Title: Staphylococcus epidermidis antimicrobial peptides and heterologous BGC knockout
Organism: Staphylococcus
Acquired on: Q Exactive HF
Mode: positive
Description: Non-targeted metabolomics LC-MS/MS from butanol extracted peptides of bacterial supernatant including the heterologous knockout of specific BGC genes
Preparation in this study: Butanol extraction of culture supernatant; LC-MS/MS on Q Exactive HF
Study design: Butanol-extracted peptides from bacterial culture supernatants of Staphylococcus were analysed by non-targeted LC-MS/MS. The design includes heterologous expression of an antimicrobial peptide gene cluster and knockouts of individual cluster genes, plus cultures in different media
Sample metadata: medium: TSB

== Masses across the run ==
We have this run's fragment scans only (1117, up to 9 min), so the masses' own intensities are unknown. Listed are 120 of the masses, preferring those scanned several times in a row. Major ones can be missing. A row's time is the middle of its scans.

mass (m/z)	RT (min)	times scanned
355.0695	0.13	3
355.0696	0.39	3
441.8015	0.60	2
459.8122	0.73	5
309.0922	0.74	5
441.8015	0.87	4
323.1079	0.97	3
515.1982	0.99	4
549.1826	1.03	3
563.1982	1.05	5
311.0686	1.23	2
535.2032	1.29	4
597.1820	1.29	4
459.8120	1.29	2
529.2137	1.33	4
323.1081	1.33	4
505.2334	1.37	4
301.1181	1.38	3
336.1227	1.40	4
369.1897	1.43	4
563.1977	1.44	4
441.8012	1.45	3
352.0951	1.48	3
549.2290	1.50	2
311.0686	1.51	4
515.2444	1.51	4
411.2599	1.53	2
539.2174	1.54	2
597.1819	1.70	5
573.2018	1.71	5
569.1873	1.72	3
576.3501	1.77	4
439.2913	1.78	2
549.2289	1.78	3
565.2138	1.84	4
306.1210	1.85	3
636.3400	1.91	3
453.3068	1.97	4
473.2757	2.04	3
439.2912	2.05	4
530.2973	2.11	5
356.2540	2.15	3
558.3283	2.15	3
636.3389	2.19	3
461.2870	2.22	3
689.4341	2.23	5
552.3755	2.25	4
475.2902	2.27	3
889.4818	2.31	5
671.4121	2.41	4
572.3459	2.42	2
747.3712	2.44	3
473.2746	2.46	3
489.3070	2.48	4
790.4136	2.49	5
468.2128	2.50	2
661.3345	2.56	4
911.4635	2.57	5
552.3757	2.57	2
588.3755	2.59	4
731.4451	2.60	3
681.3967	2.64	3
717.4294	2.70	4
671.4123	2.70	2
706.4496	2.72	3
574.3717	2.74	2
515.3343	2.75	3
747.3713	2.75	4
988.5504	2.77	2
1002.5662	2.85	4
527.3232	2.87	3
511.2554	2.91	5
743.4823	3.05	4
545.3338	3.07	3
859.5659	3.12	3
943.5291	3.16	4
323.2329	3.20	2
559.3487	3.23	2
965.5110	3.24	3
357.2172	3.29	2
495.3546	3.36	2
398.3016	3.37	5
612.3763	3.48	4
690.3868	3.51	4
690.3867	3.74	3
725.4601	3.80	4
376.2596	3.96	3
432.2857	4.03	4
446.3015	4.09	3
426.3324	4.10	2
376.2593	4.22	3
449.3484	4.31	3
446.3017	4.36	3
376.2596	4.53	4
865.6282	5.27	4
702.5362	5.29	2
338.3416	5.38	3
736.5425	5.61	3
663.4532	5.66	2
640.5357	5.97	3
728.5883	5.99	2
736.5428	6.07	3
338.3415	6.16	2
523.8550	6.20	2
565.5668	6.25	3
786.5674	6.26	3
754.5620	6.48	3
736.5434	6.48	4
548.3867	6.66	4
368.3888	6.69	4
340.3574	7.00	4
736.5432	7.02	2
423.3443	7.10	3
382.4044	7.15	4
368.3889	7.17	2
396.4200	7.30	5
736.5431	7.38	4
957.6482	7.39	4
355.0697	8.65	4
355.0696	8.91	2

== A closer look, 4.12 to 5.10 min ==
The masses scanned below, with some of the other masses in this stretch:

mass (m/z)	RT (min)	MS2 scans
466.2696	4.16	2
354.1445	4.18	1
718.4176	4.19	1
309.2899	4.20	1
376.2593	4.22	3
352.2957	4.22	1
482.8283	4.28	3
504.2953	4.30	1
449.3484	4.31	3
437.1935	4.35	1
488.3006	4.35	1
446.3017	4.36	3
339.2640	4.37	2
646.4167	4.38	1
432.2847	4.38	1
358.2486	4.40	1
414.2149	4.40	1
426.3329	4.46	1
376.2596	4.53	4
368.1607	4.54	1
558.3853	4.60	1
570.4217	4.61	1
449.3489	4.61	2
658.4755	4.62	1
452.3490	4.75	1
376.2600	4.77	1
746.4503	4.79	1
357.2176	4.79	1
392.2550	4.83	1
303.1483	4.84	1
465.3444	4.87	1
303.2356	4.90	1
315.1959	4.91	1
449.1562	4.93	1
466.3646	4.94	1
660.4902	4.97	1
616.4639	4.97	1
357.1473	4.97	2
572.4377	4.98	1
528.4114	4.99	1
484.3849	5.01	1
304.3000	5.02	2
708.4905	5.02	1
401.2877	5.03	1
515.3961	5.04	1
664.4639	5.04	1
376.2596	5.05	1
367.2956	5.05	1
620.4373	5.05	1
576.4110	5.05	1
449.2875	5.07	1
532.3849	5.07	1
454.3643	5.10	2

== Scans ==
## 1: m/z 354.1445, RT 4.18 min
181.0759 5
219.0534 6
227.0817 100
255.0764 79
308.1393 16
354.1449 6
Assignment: Mass differences fit CH2O2 to 308.1393. [M+H]+ of C19H19N3O4, probably CC(=O)c1nc(C(=O)NC(C(=O)O)C(C)C)cc2c1[nH]c1ccccc12. Estimated probability 0.73. Class: Harmala alkaloids.
Structure candidates for C19H19N3O4 [M+H]+, most likely first: CC(=O)c1nc(C(=O)NC(C(=O)O)C(C)C)cc2c1[nH]c1ccccc12, p=0.73; not listed, p=0.27

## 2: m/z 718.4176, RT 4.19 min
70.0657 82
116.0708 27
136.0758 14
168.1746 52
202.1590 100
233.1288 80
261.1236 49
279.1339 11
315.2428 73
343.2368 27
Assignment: Low-mass fragments fit 136.0758 C8H10NO+, 116.0708 C5H10NO2+, 70.0657 C4H8N+. Possible markers: 70.0657 (proline immonium).

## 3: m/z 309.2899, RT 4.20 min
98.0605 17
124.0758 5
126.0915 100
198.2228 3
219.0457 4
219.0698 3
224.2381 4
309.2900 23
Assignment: Tentative composition C19H37N2O+. Estimated probability 0.55.

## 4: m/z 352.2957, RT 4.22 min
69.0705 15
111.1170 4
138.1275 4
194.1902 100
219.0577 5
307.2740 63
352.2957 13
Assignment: Composition C20H38N3O2+; not identified further. Estimated probability 0.99. Class: Carboxylic acids and derivatives.

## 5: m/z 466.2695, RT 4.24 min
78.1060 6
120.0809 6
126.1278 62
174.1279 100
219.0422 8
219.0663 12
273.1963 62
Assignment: C27H36N3O4+; most likely C27H35N3O4 as [M+H]+. No structure assigned. Estimated probability 0.72.

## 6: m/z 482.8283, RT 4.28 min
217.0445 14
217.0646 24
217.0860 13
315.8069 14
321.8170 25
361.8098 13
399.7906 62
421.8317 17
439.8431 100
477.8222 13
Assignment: Reads as inorganic or metal-containing ion. Estimated probability 0.80.

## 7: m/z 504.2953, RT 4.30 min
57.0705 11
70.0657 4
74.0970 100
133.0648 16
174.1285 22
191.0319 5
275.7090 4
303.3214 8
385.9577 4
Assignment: Low-mass fragments fit 174.1285 C12H16N+, 133.0648 C9H9O+, 74.0970 C4H12N+. Ranked ion formulas (unconfirmed): C28H42NO7+ 0.69.

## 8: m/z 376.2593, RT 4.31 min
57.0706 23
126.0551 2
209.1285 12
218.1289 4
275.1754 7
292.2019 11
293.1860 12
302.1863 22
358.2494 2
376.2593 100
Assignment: Mass differences fit H2O to 358.2494. [M+H]+ of C21H33N3O3, probably CC(C)(C)C(=O)Nc1cc(NC(=O)C(C)(C)C)cc(NC(=O)C(C)(C)C)c1. Estimated probability 0.75. Class: Benzene and substituted derivatives.
Structure candidates for C21H33N3O3 [M+H]+, most likely first: CC(C)(C)C(=O)Nc1cc(NC(=O)C(C)(C)C)cc(NC(=O)C(C)(C)C)c1, p=0.75; not listed, p=0.25

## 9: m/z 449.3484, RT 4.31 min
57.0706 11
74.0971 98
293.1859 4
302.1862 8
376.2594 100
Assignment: Low-mass fragments fit 74.0971 C4H12N+. Ranked ion formulas (unconfirmed): C25H45N4O3+ 0.73. If right, neutral C25H44N4O3, [M+H]+.

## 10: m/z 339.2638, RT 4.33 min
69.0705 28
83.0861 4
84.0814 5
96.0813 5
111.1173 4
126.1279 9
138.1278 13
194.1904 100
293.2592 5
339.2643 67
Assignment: Composition C19H35N2O3+; not identified further. Estimated probability 1.00. Class: Carboxylic acids and derivatives.

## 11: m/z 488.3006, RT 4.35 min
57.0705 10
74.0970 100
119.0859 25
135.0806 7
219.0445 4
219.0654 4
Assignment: Low-mass fragments fit 135.0806 C9H11O+, 119.0859 C9H11+, 74.0970 C4H12N+, 57.0705 C4H9+. Ranked ion formulas (unconfirmed): C28H42NO6+ 0.90.

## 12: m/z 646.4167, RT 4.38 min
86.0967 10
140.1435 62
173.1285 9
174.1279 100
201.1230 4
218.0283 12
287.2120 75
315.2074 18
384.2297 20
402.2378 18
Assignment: Low-mass fragments fit 174.1279 C12H16N+, 173.1285 C8H17N2O2+, 140.1435 C9H18N+, 86.0967 C5H12N+.

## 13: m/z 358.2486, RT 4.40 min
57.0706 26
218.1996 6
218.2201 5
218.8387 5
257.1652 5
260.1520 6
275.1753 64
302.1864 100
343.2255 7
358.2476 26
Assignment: C21H32N3O2+; most likely C21H31N3O2 as [M+H]+. No structure assigned. Estimated probability 0.93.

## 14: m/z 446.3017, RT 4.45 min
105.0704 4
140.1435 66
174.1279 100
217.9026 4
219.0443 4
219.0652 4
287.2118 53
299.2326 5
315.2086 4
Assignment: Tentative composition C25H40N3O4+. Estimated probability 0.85. Class: Carboxylic acids and derivatives.

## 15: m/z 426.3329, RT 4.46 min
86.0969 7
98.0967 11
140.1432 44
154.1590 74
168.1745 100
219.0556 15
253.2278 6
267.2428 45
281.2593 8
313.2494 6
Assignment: Composition C23H44N3O4+; not identified further. Estimated probability 0.96.

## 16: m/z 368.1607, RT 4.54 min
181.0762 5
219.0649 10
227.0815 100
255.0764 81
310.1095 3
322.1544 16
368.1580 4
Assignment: C20H22N3O4+; most likely C20H21N3O4 as [M+H]+. No structure assigned. Estimated probability 1.00.
Structure candidates for C20H21N3O4 [M+H]+, most likely first: CC(=O)c1nc(C(=O)NC(CC(C)C)C(=O)O)cc2c1[nH]c1ccccc12 (in silico), p=0.09; CCC(C)C(NC(=O)c1cc2c([nH]c3ccccc32)c(C(C)=O)n1)C(=O)O (in silico), p=0.03; not listed, p=0.88

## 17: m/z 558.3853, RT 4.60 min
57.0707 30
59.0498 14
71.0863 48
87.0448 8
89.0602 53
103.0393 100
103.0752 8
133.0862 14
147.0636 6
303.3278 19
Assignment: Tentatively CCCCCCCCOCCOCCOCCOCCOCCOCCOCCOCCOCC(=O)O (C26H52O11, [M+NH4]+). Estimated probability 0.51.
Structure candidates for C26H52O11 [M+NH4]+, most likely first: CCCCCCCCOCCOCCOCCOCCOCCOCCOCCOCCOCC(=O)O, p=0.51; not listed, p=0.49

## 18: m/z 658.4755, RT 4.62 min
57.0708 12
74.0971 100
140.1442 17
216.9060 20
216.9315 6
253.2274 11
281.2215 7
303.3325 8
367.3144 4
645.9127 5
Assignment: Low-mass fragments fit 140.1442 C9H18N+, 74.0971 C4H12N+.

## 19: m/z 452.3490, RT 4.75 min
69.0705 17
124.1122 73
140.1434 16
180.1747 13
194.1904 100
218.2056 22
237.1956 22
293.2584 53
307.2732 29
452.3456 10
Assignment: Low-mass fragments fit 140.1434 C9H18N+, 124.1122 C8H14N+, 69.0705 C5H9+.

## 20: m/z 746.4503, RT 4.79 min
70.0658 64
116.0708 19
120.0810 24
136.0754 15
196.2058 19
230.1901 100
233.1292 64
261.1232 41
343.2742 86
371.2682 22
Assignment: Low-mass fragments fit 120.0810 C8H10N+, 116.0708 C5H10NO2+, 70.0658 C4H8N+. Possible markers: 120.0810 (phenylalanine immonium), 70.0658 (proline immonium).

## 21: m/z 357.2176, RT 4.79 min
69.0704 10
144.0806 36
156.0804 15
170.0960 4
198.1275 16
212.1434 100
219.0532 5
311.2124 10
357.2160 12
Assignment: C21H29N2O3+; most likely C21H28N2O3 as [M+H]+. No structure assigned. Estimated probability 0.97.

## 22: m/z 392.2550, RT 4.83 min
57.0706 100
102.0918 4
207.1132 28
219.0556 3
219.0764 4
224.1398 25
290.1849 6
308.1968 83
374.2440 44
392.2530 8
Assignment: C21H34N3O4+; most likely C21H33N3O4 as [M+H]+. No structure assigned. Estimated probability 0.75.
Structure candidates for C21H33N3O4 [M+H]+, most likely first: CC(C)(C)C(=O)Nc1cc(NC(=O)C(C)(C)C)c(O)c(NC(=O)C(C)(C)C)c1 (in silico), p=0.19; not listed, p=0.81

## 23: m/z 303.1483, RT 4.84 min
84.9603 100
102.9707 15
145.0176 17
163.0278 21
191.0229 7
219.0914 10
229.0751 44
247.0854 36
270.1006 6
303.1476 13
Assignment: Reads as calcium adduct ion (CaC13H27O5+). Estimated probability 0.76.

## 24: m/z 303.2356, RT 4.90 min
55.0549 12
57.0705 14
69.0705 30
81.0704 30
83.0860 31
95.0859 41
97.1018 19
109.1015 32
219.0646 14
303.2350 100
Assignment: Low-mass fragments fit 97.1018 C7H13+, 95.0859 C7H11+, 83.0860 C6H11+, 81.0704 C6H9+, 69.0705 C5H9+. Ranked ion formulas (unconfirmed): C17H35O2S+ 0.50.

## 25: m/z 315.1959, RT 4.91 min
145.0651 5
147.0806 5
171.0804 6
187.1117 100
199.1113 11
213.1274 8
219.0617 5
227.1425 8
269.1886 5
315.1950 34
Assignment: Neutral formula C20H26O3 ([M+H]+); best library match 1,4a-dimethyl-9-oxo-7-propan-2-yl-3,4,10,10a-tetrahydro-2H-phenanthrene-1-carboxylic acid, SMILES CC(C)c1ccc2c(c1)C(=O)CC1C(C)(C(=O)O)CCCC21C.

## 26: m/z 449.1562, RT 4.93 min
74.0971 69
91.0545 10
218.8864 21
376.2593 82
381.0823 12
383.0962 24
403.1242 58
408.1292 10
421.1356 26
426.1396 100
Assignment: Low-mass fragments fit 91.0545 C7H7+, 74.0971 C4H12N+.

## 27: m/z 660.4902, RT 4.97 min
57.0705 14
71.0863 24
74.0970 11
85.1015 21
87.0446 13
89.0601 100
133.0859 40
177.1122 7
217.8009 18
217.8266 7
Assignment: Tentatively CCCCCCCCCCOCCOCCOCCOCCOCCOCCOCCOCCOCCOCCOCCO or a related isomer (C32H66O12, [M+NH4]+). Estimated probability 0.59. Class: Organooxygen compounds.

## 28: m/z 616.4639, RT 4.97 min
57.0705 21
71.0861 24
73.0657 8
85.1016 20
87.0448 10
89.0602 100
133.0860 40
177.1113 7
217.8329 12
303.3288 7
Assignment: C30H66NO11+; most likely C30H62O11 as [M+NH4]+. No structure assigned. Estimated probability 0.96.
Structure candidates for C30H62O11 [M+NH4]+, most likely first: CCCCCCCCCCOCCOCCOCCOCCOCCOCCOCCOCCOCCOCCO, p=0.46; not listed, p=0.54

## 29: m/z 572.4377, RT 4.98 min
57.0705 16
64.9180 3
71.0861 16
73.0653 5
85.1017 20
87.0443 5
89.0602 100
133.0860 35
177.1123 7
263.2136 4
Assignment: Tentatively CCCCCCCCCCOCCOCCOCCOCCOCCOCCOCCOCCOCCO or a related isomer (C28H58O10, [M+NH4]+). Estimated probability 0.53.

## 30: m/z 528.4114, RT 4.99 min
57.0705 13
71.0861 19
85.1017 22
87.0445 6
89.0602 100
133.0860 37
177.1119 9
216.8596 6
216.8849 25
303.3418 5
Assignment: Tentatively CCCCCCCCCCOCCOCCOCCOCCOCCOCCOCCOCCO or a related isomer (C26H54O9, [M+NH4]+). Estimated probability 0.68. Class: Organooxygen compounds.

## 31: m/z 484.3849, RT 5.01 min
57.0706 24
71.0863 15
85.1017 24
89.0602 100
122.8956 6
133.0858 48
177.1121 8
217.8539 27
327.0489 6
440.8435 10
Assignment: Tentatively CCCCCCCCCCOCCOCCOCCOCCOCCOCCOCCO or a related isomer (C24H50O8, [M+NH4]+). Estimated probability 0.68. Class: Organooxygen compounds.

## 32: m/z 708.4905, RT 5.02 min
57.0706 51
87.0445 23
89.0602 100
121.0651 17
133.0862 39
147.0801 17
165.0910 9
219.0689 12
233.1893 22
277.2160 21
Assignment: [M+NH4]+ of C36H66O12, probably Octoxynol-11, CC(C)(C)CC(C)(C)c1ccc(OCCOCCOCCOCCOCCOCCOCCOCCOCCOCCOCCO)cc1. Estimated probability 0.75. Class: Benzene and substituted derivatives.
Structure candidates for C36H66O12 [M+NH4]+, most likely first: Octoxynol-11, CC(C)(C)CC(C)(C)c1ccc(OCCOCCOCCOCCOCCOCCOCCOCCOCCOCCOCCO)cc1, p=0.75; CCCCCCCCc1ccc(OCCOCCOCCOCCOCCOCCOCCOCCOCCOCCOCCO)cc1, p=0.03; not listed, p=0.22

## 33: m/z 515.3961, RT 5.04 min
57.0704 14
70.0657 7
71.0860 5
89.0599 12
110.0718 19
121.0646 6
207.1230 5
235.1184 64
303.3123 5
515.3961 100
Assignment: Low-mass fragments fit 110.0718 C5H8N3+, 89.0599 C4H9O2+, 71.0860 C5H11+, 70.0657 C4H8N+, 57.0704 C4H9+. Possible markers: 110.0718 (histidine immonium), 89.0599 (polyethylene glycol unit).

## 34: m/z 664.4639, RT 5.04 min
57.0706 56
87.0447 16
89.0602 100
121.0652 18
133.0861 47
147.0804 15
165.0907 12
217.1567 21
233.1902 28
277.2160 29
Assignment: C34H66NO11+; most likely C34H62O11 as [M+NH4]+. No structure assigned. Estimated probability 0.97.
Structure candidates for C34H62O11 [M+NH4]+, most likely first: Oxtoxynol-10, CC(C)(C)CC(C)(C)c1ccc(OCCOCCOCCOCCOCCOCCOCCOCCOCCOCCO)cc1, p=0.48; CCCCCCCCc1ccc(OCCOCCOCCOCCOCCOCCOCCOCCOCCOCCO)cc1, p=0.10; not listed, p=0.42

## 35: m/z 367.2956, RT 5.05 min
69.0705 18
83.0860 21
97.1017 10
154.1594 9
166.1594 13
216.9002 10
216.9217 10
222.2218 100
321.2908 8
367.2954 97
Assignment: Composition C21H39N2O3+; not identified further. Estimated probability 1.00. Class: Carboxylic acids and derivatives.

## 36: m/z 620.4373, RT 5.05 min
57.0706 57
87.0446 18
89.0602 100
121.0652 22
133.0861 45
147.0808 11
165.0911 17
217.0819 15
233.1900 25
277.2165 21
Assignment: C32H62NO10+; most likely C32H58O10 as [M+NH4]+. No structure assigned. Estimated probability 0.97.
Structure candidates for C32H58O10 [M+NH4]+, most likely first: Igepal CA, CC(C)(C)CC(C)(C)c1ccc(OCCOCCOCCOCCOCCOCCOCCOCCOCCO)cc1, p=0.48; CCCCCCCCc1ccc(OCCOCCOCCOCCOCCOCCOCCOCCOCCO)cc1, p=0.10; not listed, p=0.42

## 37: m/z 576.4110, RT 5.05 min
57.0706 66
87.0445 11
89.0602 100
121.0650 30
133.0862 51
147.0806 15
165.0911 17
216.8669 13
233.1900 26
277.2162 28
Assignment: Tentatively Anapoe-X-114, CC(C)(C)CC(C)(C)c1ccc(OCCOCCOCCOCCOCCOCCOCCOCCO)cc1 (C30H54O9, [M+NH4]+). Estimated probability 0.52.
Structure candidates for C30H54O9 [M+NH4]+, most likely first: Anapoe-X-114, CC(C)(C)CC(C)(C)c1ccc(OCCOCCOCCOCCOCCOCCOCCOCCO)cc1, p=0.52; CCCCCCCCc1ccc(OCCOCCOCCOCCOCCOCCOCCOCCO)cc1, p=0.11; not listed, p=0.37

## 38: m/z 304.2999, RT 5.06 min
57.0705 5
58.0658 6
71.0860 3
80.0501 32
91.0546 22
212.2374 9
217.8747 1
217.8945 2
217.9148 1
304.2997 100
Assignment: Composition C21H38N+; not identified further. Estimated probability 1.00.

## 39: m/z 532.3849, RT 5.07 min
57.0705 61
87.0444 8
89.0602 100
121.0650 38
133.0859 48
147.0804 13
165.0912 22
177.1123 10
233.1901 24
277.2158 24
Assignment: [M+NH4]+ of C28H50O8, probably CC(C)(C)CC(C)(C)c1ccc(OCCOCCOCCOCCOCCOCCOCCO)cc1. Estimated probability 0.78. Class: Benzene and substituted derivatives.
Structure candidates for C28H50O8 [M+NH4]+, most likely first: CC(C)(C)CC(C)(C)c1ccc(OCCOCCOCCOCCOCCOCCOCCO)cc1, p=0.78; not listed, p=0.22

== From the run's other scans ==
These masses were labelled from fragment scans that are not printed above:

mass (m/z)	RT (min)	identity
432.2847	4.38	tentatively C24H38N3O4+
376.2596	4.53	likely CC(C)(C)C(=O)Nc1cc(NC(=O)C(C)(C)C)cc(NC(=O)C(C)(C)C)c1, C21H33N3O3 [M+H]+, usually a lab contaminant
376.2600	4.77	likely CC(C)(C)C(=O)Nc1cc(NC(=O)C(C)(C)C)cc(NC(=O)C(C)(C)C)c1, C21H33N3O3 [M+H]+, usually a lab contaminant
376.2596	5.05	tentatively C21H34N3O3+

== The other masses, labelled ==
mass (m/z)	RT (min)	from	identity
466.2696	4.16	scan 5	probably C27H35N3O4 [M+H]+
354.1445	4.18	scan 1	likely CC(=O)c1nc(C(=O)NC(C(=O)O)C(C)C)cc2c1[nH]c1ccccc12, C19H19N3O4 [M+H]+
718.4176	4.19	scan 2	not assigned
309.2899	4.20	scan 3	tentatively C19H37N2O+
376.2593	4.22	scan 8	likely CC(C)(C)C(=O)Nc1cc(NC(=O)C(C)(C)C)cc(NC(=O)C(C)(C)C)c1, C21H33N3O3 [M+H]+, usually a lab contaminant
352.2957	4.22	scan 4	C20H38N3O2+
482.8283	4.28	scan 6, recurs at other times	probably an inorganic or metal-containing ion (perhaps background, or a peak's tail)
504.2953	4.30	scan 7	not assigned
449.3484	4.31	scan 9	not assigned
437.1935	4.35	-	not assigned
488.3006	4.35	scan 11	not assigned
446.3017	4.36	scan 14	tentatively C25H40N3O4+
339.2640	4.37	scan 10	C19H35N2O3+
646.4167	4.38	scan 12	not assigned
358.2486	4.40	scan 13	probably C21H31N3O2 [M+H]+
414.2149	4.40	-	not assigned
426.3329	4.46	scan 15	C23H44N3O4+
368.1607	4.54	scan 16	probably C20H21N3O4 [M+H]+
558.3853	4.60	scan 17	tentatively CCCCCCCCOCCOCCOCCOCCOCCOCCOCCOCCOCC(=O)O, C26H52O11 [M+NH4]+, usually a lab contaminant
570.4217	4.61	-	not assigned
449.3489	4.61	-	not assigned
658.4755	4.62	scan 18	not assigned
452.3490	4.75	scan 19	not assigned
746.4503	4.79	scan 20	not assigned
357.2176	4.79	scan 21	probably C21H28N2O3 [M+H]+
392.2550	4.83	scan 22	probably C21H33N3O4 [M+H]+
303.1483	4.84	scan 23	probably a calcium adduct ion
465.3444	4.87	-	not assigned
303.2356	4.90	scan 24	not assigned
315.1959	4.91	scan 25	putatively 1,4a-dimethyl-9-oxo-7-propan-2-yl-3,4,10,10a-tetrahydro-2H-phenanthrene-1-carboxylic acid, C20H26O3 [M+H]+
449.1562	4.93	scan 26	not assigned
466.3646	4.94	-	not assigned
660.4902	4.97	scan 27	tentatively CCCCCCCCCCOCCOCCOCCOCCOCCOCCOCCOCCOCCOCCOCCO or an isomer, C32H66O12 [M+NH4]+, usually a lab contaminant
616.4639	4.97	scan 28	probably C30H62O11 [M+NH4]+, in a PEG-type series, so probably a contaminant
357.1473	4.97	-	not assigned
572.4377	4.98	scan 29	tentatively CCCCCCCCCCOCCOCCOCCOCCOCCOCCOCCOCCOCCO or an isomer, C28H58O10 [M+NH4]+, usually a lab contaminant
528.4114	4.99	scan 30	tentatively CCCCCCCCCCOCCOCCOCCOCCOCCOCCOCCOCCO or an isomer, C26H54O9 [M+NH4]+, usually a lab contaminant
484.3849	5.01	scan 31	tentatively CCCCCCCCCCOCCOCCOCCOCCOCCOCCOCCO or an isomer, C24H50O8 [M+NH4]+, usually a lab contaminant
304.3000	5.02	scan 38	C21H38N+
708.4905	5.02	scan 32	likely Octoxynol-11, C36H66O12 [M+NH4]+, usually a lab contaminant
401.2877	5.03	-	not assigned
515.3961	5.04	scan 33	not assigned
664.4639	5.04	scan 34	probably C34H62O11 [M+NH4]+, in a PEG-type series, so probably a contaminant
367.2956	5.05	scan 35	C21H39N2O3+
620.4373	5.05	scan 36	probably C32H58O10 [M+NH4]+, in a PEG-type series, so probably a contaminant
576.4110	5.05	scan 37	tentatively Anapoe-X-114, C30H54O9 [M+NH4]+, usually a lab contaminant
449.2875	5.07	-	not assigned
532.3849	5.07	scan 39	likely CC(C)(C)CC(C)(C)c1ccc(OCCOCCOCCOCCOCCOCCOCCO)cc1, C28H50O8 [M+NH4]+, usually a lab contaminant
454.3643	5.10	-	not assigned